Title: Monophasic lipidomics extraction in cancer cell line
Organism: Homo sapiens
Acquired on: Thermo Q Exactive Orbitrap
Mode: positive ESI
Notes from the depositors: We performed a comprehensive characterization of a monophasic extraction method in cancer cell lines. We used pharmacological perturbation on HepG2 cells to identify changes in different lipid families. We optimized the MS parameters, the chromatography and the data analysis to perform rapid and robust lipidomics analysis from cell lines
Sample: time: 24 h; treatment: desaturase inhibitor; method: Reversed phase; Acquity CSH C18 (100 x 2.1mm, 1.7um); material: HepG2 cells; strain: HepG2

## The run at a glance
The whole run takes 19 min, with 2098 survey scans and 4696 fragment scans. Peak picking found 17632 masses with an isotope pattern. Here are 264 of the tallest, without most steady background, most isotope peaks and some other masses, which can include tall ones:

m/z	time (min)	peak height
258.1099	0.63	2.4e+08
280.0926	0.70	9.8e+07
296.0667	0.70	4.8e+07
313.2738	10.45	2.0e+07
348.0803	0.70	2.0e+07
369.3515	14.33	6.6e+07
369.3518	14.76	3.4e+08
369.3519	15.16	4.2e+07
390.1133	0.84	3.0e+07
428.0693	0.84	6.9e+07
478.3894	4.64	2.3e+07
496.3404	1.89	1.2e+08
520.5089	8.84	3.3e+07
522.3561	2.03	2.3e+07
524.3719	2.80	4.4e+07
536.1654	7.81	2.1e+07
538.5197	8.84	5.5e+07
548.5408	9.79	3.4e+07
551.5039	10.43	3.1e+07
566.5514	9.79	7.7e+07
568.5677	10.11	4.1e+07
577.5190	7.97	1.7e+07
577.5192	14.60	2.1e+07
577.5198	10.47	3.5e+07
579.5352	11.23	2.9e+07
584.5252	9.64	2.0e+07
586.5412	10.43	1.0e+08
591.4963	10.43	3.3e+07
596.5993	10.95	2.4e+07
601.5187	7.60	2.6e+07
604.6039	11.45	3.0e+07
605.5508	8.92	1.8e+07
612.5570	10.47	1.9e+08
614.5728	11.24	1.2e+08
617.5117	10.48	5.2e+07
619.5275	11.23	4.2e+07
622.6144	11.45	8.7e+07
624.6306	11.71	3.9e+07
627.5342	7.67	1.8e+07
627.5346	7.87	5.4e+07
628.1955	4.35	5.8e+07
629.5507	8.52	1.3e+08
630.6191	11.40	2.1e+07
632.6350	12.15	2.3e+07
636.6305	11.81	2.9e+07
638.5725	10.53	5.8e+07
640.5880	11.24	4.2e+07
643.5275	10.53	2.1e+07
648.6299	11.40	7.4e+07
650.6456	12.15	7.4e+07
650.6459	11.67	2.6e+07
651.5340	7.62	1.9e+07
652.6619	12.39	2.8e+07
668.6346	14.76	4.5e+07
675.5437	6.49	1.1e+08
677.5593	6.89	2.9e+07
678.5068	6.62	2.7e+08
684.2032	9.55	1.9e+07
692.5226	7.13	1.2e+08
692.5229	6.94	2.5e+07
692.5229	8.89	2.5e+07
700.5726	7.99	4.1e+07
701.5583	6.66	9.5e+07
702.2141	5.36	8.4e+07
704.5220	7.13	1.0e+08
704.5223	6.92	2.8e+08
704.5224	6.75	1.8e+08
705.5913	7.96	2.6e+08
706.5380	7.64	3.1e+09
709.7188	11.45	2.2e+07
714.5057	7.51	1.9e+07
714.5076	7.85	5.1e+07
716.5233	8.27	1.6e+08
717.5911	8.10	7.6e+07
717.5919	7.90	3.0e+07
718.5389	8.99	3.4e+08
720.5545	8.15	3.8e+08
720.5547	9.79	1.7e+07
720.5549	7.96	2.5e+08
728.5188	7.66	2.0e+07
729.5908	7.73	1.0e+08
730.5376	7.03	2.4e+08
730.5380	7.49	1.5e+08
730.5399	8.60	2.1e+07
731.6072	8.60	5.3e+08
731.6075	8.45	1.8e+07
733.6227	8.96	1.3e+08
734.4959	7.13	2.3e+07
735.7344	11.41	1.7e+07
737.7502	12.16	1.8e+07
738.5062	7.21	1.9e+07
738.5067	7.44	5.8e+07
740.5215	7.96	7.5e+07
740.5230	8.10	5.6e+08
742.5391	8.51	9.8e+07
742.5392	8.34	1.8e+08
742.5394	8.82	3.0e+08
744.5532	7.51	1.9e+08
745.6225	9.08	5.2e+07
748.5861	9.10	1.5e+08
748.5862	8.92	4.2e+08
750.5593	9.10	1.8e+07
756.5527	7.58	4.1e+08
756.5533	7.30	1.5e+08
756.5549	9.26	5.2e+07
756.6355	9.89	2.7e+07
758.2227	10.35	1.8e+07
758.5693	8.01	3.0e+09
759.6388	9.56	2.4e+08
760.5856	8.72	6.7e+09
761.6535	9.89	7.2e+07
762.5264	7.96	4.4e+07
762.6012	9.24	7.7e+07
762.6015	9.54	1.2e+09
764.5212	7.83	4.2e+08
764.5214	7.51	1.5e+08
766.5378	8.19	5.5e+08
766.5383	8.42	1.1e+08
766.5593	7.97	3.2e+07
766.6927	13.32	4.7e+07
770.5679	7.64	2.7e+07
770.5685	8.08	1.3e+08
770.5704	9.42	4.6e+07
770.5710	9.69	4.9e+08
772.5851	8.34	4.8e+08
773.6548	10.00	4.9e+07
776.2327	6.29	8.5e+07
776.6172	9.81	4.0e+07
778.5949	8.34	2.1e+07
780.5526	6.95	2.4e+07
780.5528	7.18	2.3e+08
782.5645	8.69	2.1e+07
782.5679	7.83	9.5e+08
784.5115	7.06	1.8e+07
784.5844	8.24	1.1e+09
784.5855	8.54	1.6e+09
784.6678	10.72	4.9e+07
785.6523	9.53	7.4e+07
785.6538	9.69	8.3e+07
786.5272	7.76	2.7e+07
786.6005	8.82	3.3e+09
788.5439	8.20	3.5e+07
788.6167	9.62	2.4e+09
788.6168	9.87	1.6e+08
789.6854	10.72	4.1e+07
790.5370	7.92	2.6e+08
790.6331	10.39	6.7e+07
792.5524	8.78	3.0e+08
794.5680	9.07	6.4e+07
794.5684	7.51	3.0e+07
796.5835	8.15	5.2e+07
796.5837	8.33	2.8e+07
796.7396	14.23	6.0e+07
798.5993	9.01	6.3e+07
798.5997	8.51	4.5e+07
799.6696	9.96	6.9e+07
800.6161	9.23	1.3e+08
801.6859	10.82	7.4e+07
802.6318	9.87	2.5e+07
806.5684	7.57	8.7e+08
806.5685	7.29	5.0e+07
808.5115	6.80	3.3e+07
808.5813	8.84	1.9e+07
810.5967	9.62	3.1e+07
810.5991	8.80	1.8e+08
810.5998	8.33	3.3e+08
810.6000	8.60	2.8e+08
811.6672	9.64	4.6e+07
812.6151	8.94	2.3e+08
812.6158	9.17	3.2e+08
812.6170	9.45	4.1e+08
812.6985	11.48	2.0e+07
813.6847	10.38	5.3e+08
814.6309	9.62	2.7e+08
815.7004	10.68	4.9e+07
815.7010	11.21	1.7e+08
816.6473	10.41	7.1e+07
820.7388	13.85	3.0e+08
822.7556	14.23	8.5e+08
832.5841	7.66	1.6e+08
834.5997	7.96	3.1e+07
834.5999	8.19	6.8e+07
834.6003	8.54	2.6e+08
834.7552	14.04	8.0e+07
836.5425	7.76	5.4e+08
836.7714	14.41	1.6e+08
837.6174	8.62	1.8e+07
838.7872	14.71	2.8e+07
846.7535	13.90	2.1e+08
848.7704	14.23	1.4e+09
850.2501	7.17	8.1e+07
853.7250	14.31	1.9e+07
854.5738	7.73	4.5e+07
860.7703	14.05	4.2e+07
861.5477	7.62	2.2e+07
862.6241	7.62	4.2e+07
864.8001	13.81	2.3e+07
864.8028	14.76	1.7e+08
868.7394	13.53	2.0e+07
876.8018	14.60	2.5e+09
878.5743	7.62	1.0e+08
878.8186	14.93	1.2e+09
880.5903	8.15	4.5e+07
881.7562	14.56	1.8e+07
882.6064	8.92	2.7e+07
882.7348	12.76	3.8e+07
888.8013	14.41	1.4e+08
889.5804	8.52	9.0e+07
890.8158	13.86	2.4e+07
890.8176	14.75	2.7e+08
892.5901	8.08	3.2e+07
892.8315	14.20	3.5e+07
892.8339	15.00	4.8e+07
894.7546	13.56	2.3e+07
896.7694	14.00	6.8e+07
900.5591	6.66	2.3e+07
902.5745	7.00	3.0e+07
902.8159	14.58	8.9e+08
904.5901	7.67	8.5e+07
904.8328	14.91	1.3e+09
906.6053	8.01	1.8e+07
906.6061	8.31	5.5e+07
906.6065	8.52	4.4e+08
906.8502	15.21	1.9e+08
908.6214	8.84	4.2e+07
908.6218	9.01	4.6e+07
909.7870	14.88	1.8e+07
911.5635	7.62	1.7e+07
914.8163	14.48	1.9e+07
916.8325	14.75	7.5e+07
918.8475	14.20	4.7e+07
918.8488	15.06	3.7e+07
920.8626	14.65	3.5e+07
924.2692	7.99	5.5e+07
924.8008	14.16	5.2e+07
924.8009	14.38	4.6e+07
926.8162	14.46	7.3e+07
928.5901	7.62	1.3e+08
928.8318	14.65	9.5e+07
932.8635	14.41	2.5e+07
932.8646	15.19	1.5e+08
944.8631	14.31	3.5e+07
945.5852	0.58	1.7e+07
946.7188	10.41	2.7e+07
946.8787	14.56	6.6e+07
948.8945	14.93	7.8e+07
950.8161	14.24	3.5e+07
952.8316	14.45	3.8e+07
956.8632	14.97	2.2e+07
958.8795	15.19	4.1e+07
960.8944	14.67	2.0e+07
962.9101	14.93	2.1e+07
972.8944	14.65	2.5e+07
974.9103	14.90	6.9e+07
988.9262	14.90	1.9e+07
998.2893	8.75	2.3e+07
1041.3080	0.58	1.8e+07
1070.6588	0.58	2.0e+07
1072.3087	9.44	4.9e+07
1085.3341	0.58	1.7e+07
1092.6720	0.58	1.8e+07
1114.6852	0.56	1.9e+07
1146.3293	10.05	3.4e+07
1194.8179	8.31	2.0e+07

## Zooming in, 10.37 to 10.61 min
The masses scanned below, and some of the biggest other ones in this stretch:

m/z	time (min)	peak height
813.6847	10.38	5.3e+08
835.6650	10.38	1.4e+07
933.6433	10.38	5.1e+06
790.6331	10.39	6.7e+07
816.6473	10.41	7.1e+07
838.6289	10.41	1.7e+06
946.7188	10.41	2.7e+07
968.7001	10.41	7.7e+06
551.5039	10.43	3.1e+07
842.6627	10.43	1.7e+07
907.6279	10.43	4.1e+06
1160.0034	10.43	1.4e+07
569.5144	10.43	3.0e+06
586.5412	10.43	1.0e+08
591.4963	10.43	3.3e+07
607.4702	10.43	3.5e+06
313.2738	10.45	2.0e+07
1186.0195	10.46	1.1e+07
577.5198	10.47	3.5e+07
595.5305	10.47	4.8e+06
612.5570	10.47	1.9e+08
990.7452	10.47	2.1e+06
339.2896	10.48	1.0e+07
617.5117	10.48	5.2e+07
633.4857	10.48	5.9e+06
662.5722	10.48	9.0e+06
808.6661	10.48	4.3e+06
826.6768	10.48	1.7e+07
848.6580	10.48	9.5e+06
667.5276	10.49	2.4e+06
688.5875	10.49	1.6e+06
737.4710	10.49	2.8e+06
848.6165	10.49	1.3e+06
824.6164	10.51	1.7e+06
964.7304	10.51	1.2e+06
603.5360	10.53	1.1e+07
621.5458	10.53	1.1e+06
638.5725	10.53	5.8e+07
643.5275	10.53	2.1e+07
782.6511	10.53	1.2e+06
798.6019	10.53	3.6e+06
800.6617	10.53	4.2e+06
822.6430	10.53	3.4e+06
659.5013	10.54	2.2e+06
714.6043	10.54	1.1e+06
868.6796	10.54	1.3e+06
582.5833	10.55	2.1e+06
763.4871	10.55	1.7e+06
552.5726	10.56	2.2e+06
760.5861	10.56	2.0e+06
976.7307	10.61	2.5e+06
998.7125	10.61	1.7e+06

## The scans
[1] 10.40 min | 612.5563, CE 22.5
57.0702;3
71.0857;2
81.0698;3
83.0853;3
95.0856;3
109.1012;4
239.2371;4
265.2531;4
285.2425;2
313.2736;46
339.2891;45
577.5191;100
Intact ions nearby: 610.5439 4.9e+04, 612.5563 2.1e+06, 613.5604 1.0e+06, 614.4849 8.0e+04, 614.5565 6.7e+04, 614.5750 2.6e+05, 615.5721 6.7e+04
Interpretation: The fragments point to diacylglycerol: DG 16:0_18:1, C37H70O5, [M+NH4]+.
Annotated peaks:
  577.5191 = C37H69O4+
  339.2891 = C21H39O3+
  313.2736 = C19H37O3+
  265.2531 = C18H33O+

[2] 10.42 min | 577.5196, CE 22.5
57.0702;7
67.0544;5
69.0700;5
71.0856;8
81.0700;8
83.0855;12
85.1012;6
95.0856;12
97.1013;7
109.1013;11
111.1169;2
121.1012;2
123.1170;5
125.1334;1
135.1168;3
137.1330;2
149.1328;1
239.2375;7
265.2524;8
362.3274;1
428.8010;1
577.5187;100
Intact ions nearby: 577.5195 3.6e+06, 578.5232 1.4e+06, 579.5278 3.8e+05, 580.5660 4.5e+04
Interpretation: Appears at about the same time as scan 1, and the two masses fit one molecule, C37H70O5, as [M+NH4]+ there and [M+H-H2O]+ here. The ion is then C37H69O4+.
Annotated peaks:
  577.5187 = C37H69O4+ (precursor)
  265.2524 = C18H33O+
  239.2375 = C16H31O+
  149.1328 = C11H17+
  137.1330 = C10H17+
  135.1168 = C10H15+
  125.1334 = C9H17+
  123.1170 = C9H15+
  121.1012 = C9H13+
  111.1169 = C8H15+
  109.1013 = C8H13+
  97.1013 = C7H13+
  95.0856 = C7H11+
  85.1012 = C6H13+
  83.0855 = C6H11+
  81.0700 = C6H9+
  71.0856 = C5H11+
  69.0700 = C5H9+
  67.0544 = C5H7+
  57.0702 = C4H9+

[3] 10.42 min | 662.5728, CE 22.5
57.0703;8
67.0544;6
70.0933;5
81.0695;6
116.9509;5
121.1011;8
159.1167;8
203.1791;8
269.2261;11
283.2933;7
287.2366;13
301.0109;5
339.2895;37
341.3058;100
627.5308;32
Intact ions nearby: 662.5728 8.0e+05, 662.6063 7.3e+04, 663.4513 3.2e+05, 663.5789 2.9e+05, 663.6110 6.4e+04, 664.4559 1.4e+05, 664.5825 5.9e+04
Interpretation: Likely formula C41H72O5 ([M+NH4]+, ion C41H76NO5+). (p = 0.96). Likely class: Glycerolipids.
Annotated peaks:
  627.5308 = C41H71O4+
  341.3058 = C21H41O3+
  339.2895 = C21H39O3+
  287.2366 = C20H31O+
  269.2261 = C20H29+
  203.1791 = C15H23+
  159.1167 = C12H15+
  121.1011 = C9H13+
  81.0695 = C6H9+
  67.0544 = C5H7+
  57.0703 = C4H9+

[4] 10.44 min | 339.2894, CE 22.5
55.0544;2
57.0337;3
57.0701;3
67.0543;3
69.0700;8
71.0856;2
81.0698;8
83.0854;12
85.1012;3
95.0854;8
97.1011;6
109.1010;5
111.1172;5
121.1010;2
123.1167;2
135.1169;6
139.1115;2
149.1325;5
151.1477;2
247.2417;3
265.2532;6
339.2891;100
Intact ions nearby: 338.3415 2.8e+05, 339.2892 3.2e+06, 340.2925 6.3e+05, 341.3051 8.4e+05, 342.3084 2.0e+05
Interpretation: Comes out with scan 1, which has this ion among its fragments, so it may be a piece broken off in the ion source. Going by this scan only: Ion formula C21H39O3+; adduct and structure open. (p = 1.00). Likely class: Glycerolipids. Possibly formed in the source.
Annotated peaks:
  339.2891 = C21H39O3+ (precursor)
  265.2532 = C18H33O+
  247.2417 = C18H31+
  151.1477 = C11H19+
  149.1325 = C11H17+
  139.1115 = C9H15O+
  135.1169 = C10H15+
  123.1167 = C9H15+
  121.1010 = C9H13+
  111.1172 = C8H15+
  109.1010 = C8H13+
  97.1011 = C7H13+
  95.0854 = C7H11+
  85.1012 = C6H13+
  83.0854 = C6H11+
  81.0698 = C6H9+
  71.0856 = C5H11+
  69.0700 = C5H9+
  67.0543 = C5H7+
  57.0701 = C4H9+
  57.0337 = C3H5O+
  55.0544 = C4H7+

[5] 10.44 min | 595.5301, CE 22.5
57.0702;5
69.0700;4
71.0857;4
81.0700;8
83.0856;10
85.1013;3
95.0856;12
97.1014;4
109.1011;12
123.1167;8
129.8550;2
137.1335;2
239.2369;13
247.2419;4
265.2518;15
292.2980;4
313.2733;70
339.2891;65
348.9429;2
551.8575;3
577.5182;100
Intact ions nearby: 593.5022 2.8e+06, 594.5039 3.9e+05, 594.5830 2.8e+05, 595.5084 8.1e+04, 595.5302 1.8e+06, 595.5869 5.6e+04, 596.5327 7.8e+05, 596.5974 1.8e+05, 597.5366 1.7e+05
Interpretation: Comes out with scan 1, and the two masses fit one molecule, C37H70O5, as [M+NH4]+ there and [M+H]+ here. The ion is then C37H71O5+.
Annotated peaks:
  577.5182 = C37H69O4+
  339.2891 = C21H39O3+
  313.2733 = C19H37O3+
  265.2518 = C18H33O+
  247.2419 = C18H31+
  239.2369 = C16H31O+
  123.1167 = C9H15+
  109.1011 = C8H13+
  97.1014 = C7H13+
  95.0856 = C7H11+
  83.0856 = C6H11+
  81.0700 = C6H9+
  69.0700 = C5H9+
  57.0702 = C4H9+

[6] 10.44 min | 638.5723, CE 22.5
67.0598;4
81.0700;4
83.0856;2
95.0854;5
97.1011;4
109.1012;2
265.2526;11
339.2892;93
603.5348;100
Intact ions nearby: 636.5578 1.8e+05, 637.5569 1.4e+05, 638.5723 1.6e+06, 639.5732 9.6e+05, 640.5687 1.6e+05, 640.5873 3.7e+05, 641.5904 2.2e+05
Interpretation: [M+NH4]+ of DG 18:1_18:1, C39H72O5 (rule-based lipid annotation). Chain lengths come from the fragments; sn-positions and double-bond positions are open.
Annotated peaks:
  603.5348 = C39H71O4+
  339.2892 = C21H39O3+
  265.2526 = C18H33O+
  95.0854 = C7H11+
  81.0700 = C6H9+

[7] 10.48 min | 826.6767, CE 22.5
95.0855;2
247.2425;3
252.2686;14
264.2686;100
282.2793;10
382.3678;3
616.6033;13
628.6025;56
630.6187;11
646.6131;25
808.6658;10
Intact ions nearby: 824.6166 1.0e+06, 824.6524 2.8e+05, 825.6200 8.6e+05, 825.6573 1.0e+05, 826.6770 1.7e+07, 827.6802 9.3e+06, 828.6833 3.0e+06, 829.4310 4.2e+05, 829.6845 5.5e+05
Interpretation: [M+H]+ of HexCer 42:2;O3, C48H91NO9. (p = 0.95).
Annotated peaks:
  808.6658 = C48H90NO8+
  646.6131 = C42H80NO3+
  630.6187 = C42H80NO2+
  628.6025 = C42H78NO2+
  616.6033 = C41H78NO2+
  282.2793 = C18H36NO+
  264.2686 = C18H34N+
  252.2686 = C17H34N+

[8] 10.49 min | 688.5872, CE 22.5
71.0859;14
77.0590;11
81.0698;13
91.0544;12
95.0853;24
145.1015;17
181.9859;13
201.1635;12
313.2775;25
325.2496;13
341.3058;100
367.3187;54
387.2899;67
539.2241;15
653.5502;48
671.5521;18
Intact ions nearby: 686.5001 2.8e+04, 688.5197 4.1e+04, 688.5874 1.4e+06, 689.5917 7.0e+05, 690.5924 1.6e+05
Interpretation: Ion formula C43H78NO5+; adduct and structure open. (p = 1.00).
Annotated peaks:
  653.5502 = C43H73O4+
  387.2899 = C25H39O3+
  367.3187 = C23H43O3+
  341.3058 = C21H41O3+
  313.2775 = C22H35N+•
  201.1635 = C15H21+
  145.1015 = C11H13+
  95.0853 = C7H11+
  91.0544 = C7H7+
  81.0698 = C6H9+
  77.0590 = C3H9O2+
  71.0859 = C5H11+

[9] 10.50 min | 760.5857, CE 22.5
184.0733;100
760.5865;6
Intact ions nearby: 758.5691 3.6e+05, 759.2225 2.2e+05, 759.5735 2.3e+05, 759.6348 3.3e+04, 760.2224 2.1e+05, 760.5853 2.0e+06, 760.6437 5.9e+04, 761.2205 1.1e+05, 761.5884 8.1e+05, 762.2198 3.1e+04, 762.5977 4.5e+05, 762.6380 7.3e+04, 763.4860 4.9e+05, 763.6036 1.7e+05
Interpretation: Fragments are those of a phosphatidylcholine. Mass fits PC 34:1, C42H82NO8P, as [M+H]+.
Annotated peaks:
  760.5865 = C42H83NO8P+ (precursor)
  184.0733 = C5H15NO4P+

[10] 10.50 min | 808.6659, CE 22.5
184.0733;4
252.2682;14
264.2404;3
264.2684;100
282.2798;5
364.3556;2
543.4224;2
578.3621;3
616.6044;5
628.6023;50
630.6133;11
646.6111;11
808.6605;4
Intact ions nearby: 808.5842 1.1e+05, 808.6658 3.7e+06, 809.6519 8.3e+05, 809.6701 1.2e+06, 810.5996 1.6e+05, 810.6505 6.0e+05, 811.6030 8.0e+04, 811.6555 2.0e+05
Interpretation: Appears at about the same time as scan 7, and the two masses fit one molecule, C48H91NO9, as [M+H]+ there and [M+H-H2O]+ here. Going by this scan only: Level 3: HexCer 18:1;O2/24:2 | C48H89NO8 | [M+H]+. Double-bond positions are not determined.
Annotated peaks:
  808.6605 = C48H90NO8+ (precursor)
  646.6111 = C42H80NO3+
  630.6133 = C46H78+•
  628.6023 = C42H78NO2+
  616.6044 = C41H78NO2+
  282.2798 = C18H36NO+
  264.2684 = C18H34N+
  252.2682 = C17H34N+

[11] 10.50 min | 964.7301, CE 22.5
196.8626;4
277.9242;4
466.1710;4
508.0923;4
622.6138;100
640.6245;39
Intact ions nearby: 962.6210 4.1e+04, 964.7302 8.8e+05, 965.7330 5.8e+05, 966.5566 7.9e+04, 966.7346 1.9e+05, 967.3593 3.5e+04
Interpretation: Best ion formula, uncertain: C52H102NO14+. (p = 0.50).
Annotated peaks:
  640.6245 = C40H82NO4+
  622.6138 = C40H80NO3+

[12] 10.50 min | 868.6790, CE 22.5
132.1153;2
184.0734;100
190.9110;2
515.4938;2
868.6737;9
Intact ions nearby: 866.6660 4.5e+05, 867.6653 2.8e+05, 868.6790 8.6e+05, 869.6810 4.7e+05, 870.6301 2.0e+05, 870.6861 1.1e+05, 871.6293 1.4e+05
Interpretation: PC 42:3, C50H94NO8P, [M+H]+; phosphatidylcholine by its class-specific fragments.
Annotated peaks:
  868.6737 = C50H95NO8P+ (precursor)
  184.0734 = C5H15NO4P+

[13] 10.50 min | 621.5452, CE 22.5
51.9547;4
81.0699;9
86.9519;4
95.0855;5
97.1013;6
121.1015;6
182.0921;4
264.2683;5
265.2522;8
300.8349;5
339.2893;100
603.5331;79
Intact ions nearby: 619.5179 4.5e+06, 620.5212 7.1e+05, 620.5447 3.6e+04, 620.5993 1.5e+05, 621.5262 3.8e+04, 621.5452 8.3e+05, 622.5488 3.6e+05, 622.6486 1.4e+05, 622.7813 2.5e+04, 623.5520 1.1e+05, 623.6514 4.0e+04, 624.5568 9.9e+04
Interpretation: Elutes with scan 6, and the two masses fit one molecule, C39H72O5, as [M+NH4]+ there and [M+H]+ here. The ion is then C39H73O5+.
Annotated peaks:
  603.5331 = C39H71O4+
  339.2893 = C21H39O3+
  265.2522 = C18H33O+
  121.1015 = C9H13+
  97.1013 = C7H13+
  95.0855 = C7H11+
  81.0699 = C6H9+

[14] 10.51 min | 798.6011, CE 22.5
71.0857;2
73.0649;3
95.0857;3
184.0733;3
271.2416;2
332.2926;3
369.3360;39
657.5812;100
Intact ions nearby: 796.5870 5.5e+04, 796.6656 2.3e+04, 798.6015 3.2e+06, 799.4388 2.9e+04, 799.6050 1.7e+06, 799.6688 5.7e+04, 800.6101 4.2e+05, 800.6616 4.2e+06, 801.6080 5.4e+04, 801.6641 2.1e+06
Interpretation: PE 40:3, C45H84NO8P, [M+H]+; phosphatidylethanolamine by its class-specific fragments.
Annotated peaks:
  657.5812 = C43H77O4+
  369.3360 = C23H45O3+

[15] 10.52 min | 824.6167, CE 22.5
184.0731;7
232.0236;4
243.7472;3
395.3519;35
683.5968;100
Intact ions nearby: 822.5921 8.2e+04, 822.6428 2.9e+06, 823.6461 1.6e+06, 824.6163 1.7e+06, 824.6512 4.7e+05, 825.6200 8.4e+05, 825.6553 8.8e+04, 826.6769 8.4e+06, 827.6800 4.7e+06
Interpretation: Ion formula C47H87NO8P+; adduct and structure open. (p = 0.99).
Annotated peaks:
  683.5968 = C45H79O4+
  395.3519 = C25H47O3+
  184.0731 = C5H15NO4P+

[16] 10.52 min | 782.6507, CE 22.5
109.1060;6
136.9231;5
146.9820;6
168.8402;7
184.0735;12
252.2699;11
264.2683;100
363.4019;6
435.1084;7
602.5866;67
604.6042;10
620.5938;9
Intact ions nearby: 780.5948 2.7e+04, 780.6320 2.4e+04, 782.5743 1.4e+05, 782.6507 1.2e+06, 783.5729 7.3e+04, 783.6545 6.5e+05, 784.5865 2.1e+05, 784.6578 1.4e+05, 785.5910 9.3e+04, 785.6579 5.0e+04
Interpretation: [M+H]+ of HexCer 18:1;O2/22:1, C46H87NO8 (rule-based lipid annotation). Double-bond positions are not determined.
Annotated peaks:
  620.5938 = C40H78NO3+
  604.6042 = C40H78NO2+
  602.5866 = C40H76NO2+
  264.2683 = C18H34N+
  252.2699 = C17H34N+

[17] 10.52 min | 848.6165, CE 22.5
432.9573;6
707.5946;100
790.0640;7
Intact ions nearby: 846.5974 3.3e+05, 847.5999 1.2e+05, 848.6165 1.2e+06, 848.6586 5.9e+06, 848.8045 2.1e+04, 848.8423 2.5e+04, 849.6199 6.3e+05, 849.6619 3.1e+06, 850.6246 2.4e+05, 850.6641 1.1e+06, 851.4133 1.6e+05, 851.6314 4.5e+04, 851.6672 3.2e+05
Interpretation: Best ion formula, uncertain: C49H87NO8P+. The spectrum may be mixed.

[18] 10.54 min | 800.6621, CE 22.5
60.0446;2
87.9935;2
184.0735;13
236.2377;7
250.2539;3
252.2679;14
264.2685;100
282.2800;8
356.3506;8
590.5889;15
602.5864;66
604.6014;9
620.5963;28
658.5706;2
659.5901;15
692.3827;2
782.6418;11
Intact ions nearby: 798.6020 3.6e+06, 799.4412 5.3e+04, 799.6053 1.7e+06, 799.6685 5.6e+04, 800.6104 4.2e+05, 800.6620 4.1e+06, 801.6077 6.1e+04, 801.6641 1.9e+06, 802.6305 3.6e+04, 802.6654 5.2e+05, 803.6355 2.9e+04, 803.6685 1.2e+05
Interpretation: Likely formula C46H89NO9 ([M+H]+, ion C46H90NO9+). (p = 0.93).
Annotated peaks:
  620.5963 = C40H78NO3+
  604.6014 = C40H78NO2+
  602.5864 = C40H76NO2+
  590.5889 = C39H76NO2+
  356.3506 = C22H46NO2+
  282.2800 = C18H36NO+
  264.2685 = C18H34N+
  252.2679 = C17H34N+
  236.2377 = C16H30N+

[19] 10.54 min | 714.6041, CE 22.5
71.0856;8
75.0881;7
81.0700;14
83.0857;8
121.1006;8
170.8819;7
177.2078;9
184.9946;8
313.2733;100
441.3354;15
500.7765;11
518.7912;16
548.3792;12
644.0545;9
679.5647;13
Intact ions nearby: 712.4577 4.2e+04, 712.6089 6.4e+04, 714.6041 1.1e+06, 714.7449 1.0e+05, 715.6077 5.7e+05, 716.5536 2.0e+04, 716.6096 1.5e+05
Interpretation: The fragments point to diacylglycerol: DG 16:0_26:6, C45H76O5, [M+NH4]+. Double-bond positions are not determined.
Annotated peaks:
  679.5647 = C45H75O4+
  441.3354 = C29H45O3+
  313.2733 = C19H37O3+
  121.1006 = C9H13+
  83.0857 = C6H11+
  81.0700 = C6H9+
  71.0856 = C5H11+

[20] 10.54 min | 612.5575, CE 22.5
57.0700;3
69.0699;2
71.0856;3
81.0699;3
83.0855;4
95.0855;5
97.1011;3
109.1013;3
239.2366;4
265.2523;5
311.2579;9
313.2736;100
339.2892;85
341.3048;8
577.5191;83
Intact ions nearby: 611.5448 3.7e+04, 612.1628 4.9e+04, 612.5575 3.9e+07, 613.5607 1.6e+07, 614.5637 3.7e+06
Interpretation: [M+NH4]+ of DG 16:0_18:1, C37H70O5 (rule-based lipid annotation). Chain lengths come from the fragments; sn-positions and double-bond positions are open.
Annotated peaks:
  577.5191 = C37H69O4+
  341.3048 = C21H41O3+
  339.2892 = C21H39O3+
  313.2736 = C19H37O3+
  311.2579 = C19H35O3+
  265.2523 = C18H33O+
  239.2366 = C16H31O+
  95.0855 = C7H11+

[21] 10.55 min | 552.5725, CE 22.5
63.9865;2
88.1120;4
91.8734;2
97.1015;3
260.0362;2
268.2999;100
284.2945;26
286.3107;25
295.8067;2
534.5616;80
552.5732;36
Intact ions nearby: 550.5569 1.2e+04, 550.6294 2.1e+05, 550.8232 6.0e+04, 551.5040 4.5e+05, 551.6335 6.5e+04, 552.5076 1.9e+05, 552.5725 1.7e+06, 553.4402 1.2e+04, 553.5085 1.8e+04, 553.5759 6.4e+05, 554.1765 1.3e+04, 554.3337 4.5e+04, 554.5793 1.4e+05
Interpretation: Likely formula C36H73NO2 ([M+H]+, ion C36H74NO2+). (p = 0.98).
Annotated peaks:
  552.5732 = C36H74NO2+ (precursor)
  534.5616 = C36H72NO+
  286.3107 = C18H40NO+
  284.2945 = C18H38NO+
  268.2999 = C18H38N+

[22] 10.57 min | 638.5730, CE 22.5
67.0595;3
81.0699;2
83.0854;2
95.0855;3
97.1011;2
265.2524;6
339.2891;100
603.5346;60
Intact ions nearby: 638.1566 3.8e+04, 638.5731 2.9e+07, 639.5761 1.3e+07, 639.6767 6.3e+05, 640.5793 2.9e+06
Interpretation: Fragments are those of a diacylglycerol. Mass fits DG 18:1_18:1, C39H72O5, as [M+NH4]+. Chain lengths come from the fragments; sn-positions and double-bond positions are open.
Annotated peaks:
  603.5346 = C39H71O4+
  339.2891 = C21H39O3+
  265.2524 = C18H33O+

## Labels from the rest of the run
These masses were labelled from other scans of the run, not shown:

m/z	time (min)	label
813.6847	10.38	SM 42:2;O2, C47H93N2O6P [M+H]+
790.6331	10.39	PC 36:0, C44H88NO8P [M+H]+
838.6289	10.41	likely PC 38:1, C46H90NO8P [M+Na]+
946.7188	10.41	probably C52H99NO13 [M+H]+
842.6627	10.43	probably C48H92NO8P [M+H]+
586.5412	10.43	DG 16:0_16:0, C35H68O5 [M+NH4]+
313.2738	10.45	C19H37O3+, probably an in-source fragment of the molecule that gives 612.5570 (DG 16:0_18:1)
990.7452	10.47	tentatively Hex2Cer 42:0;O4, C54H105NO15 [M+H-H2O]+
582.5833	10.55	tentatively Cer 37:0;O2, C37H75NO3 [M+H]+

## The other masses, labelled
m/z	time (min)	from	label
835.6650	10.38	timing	probably [M+Na]+ of the molecule that gives 813.6847 (SM 42:2;O2)
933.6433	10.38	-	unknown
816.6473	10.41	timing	probably [M+H]+ of the molecule that gives 838.6289 (likely PC 38:1)
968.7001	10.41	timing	probably [M+Na]+ of the molecule that gives 946.7188 (C52H99NO13)
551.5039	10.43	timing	probably [M+H-H2O]+ of the molecule that gives 586.5412 (DG 16:0_16:0)
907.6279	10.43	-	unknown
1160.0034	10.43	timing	probably [2M+Na]+ of the molecule that gives 586.5412 (DG 16:0_16:0)
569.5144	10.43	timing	probably [M+H]+ of the molecule that gives 586.5412 (DG 16:0_16:0)
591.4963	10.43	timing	probably [M+Na]+ of the molecule that gives 586.5412 (DG 16:0_16:0)
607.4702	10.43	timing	probably [M+K]+ of the molecule that gives 586.5412 (DG 16:0_16:0)
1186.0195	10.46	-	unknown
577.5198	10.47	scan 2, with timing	probably [M+H-H2O]+ of the molecule that gives 612.5570 (DG 16:0_18:1)
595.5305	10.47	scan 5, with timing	probably [M+H]+ of the molecule that gives 612.5570 (DG 16:0_18:1)
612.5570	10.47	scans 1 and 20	DG 16:0_18:1, C37H70O5 [M+NH4]+
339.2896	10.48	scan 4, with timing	C21H39O3+, probably an in-source fragment of the molecule that gives 612.5570 (DG 16:0_18:1)
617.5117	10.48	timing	probably [M+Na]+ of the molecule that gives 612.5570 (DG 16:0_18:1)
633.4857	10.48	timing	probably [M+K]+ of the molecule that gives 612.5570 (DG 16:0_18:1)
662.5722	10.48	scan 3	probably C41H72O5 [M+NH4]+
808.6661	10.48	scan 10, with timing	HexCer 18:1;O2/24:2, C48H89NO8 [M+H]+, though it may just be [M+H-H2O]+ of the molecule that gives 826.6768 (HexCer 42:2;O3)
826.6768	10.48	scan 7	HexCer 42:2;O3, C48H91NO9 [M+H]+
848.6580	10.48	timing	probably [M+Na]+ of the molecule that gives 826.6768 (HexCer 42:2;O3)
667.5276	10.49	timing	probably [M+Na]+ of the molecule that gives 662.5722 (C41H72O5)
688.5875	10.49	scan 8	C43H78NO5+
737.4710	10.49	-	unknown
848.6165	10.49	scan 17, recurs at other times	tentatively C49H87NO8P+ (the spectrum may be mixed) (perhaps background, or a peak's tail)
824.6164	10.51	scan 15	C47H87NO8P+
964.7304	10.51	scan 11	tentatively C52H102NO14+
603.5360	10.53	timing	probably [M+H-H2O]+ of the molecule that gives 638.5725 (DG 18:1_18:1)
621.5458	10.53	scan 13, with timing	probably [M+H]+ of the molecule that gives 638.5725 (DG 18:1_18:1)
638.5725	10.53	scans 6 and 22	DG 18:1_18:1, C39H72O5 [M+NH4]+
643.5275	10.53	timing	probably [M+Na]+ of the molecule that gives 638.5725 (DG 18:1_18:1)
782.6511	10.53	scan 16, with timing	HexCer 18:1;O2/22:1, C46H87NO8 [M+H]+, though it may just be [M+H-H2O]+ of the molecule that gives 800.6617 (C46H89NO9)
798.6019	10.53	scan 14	PE 40:3, C45H84NO8P [M+H]+
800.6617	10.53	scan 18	probably C46H89NO9 [M+H]+
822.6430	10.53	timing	probably [M+Na]+ of the molecule that gives 800.6617 (C46H89NO9)
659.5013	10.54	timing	probably [M+K]+ of the molecule that gives 638.5725 (DG 18:1_18:1)
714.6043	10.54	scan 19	DG 16:0_26:6, C45H76O5 [M+NH4]+
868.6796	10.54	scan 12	PC 42:3, C50H94NO8P [M+H]+
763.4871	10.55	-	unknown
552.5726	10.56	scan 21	probably C36H73NO2 [M+H]+
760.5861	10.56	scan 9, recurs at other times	PC 34:1, C42H82NO8P [M+H]+ (perhaps background, or a peak's tail)
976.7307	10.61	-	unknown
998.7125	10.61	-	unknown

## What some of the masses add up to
- At 10.38 min, 2 masses probably come from one molecule, SM 42:2;O2 (C47H93N2O6P): 813.6847 [M+H]+ and 835.6650 [M+Na]+.
- At 10.41 min, 2 masses probably come from one molecule, likely PC 38:1 (C46H90NO8P): 838.6289 [M+Na]+ and 816.6473 [M+H]+.
- At 10.41 min, 2 masses probably come from one molecule, C52H99NO13: 946.7188 [M+H]+ and 968.7001 [M+Na]+.
- At 10.43 min, 6 masses probably come from one molecule, DG 16:0_16:0 (C35H68O5): 586.5412 [M+NH4]+, 569.5144 [M+H]+, 591.4963 [M+Na]+, 607.4702 [M+K]+, 551.5039 [M+H-H2O]+ and 1160.0034 [2M+Na]+.
- At 10.47 min, 7 masses probably come from one molecule, DG 16:0_18:1 (C37H70O5): 612.5570 [M+NH4]+, 595.5305 [M+H]+, 617.5117 [M+Na]+, 633.4857 [M+K]+, 577.5198 [M+H-H2O]+, 313.2738 fragment and 339.2896 fragment.
- At 10.48 min, 2 masses probably come from one molecule, HexCer 42:2;O3 (C48H91NO9): 826.6768 [M+H]+ and 848.6580 [M+Na]+.
- At 10.48 min, 2 masses probably come from one molecule, C41H72O5: 662.5722 [M+NH4]+ and 667.5276 [M+Na]+.
- At 10.53 min, 5 masses probably come from one molecule, DG 18:1_18:1 (C39H72O5): 638.5725 [M+NH4]+, 621.5458 [M+H]+, 643.5275 [M+Na]+, 659.5013 [M+K]+ and 603.5360 [M+H-H2O]+.
- At 10.53 min, 2 masses probably come from one molecule, C46H89NO9: 800.6617 [M+H]+ and 822.6430 [M+Na]+.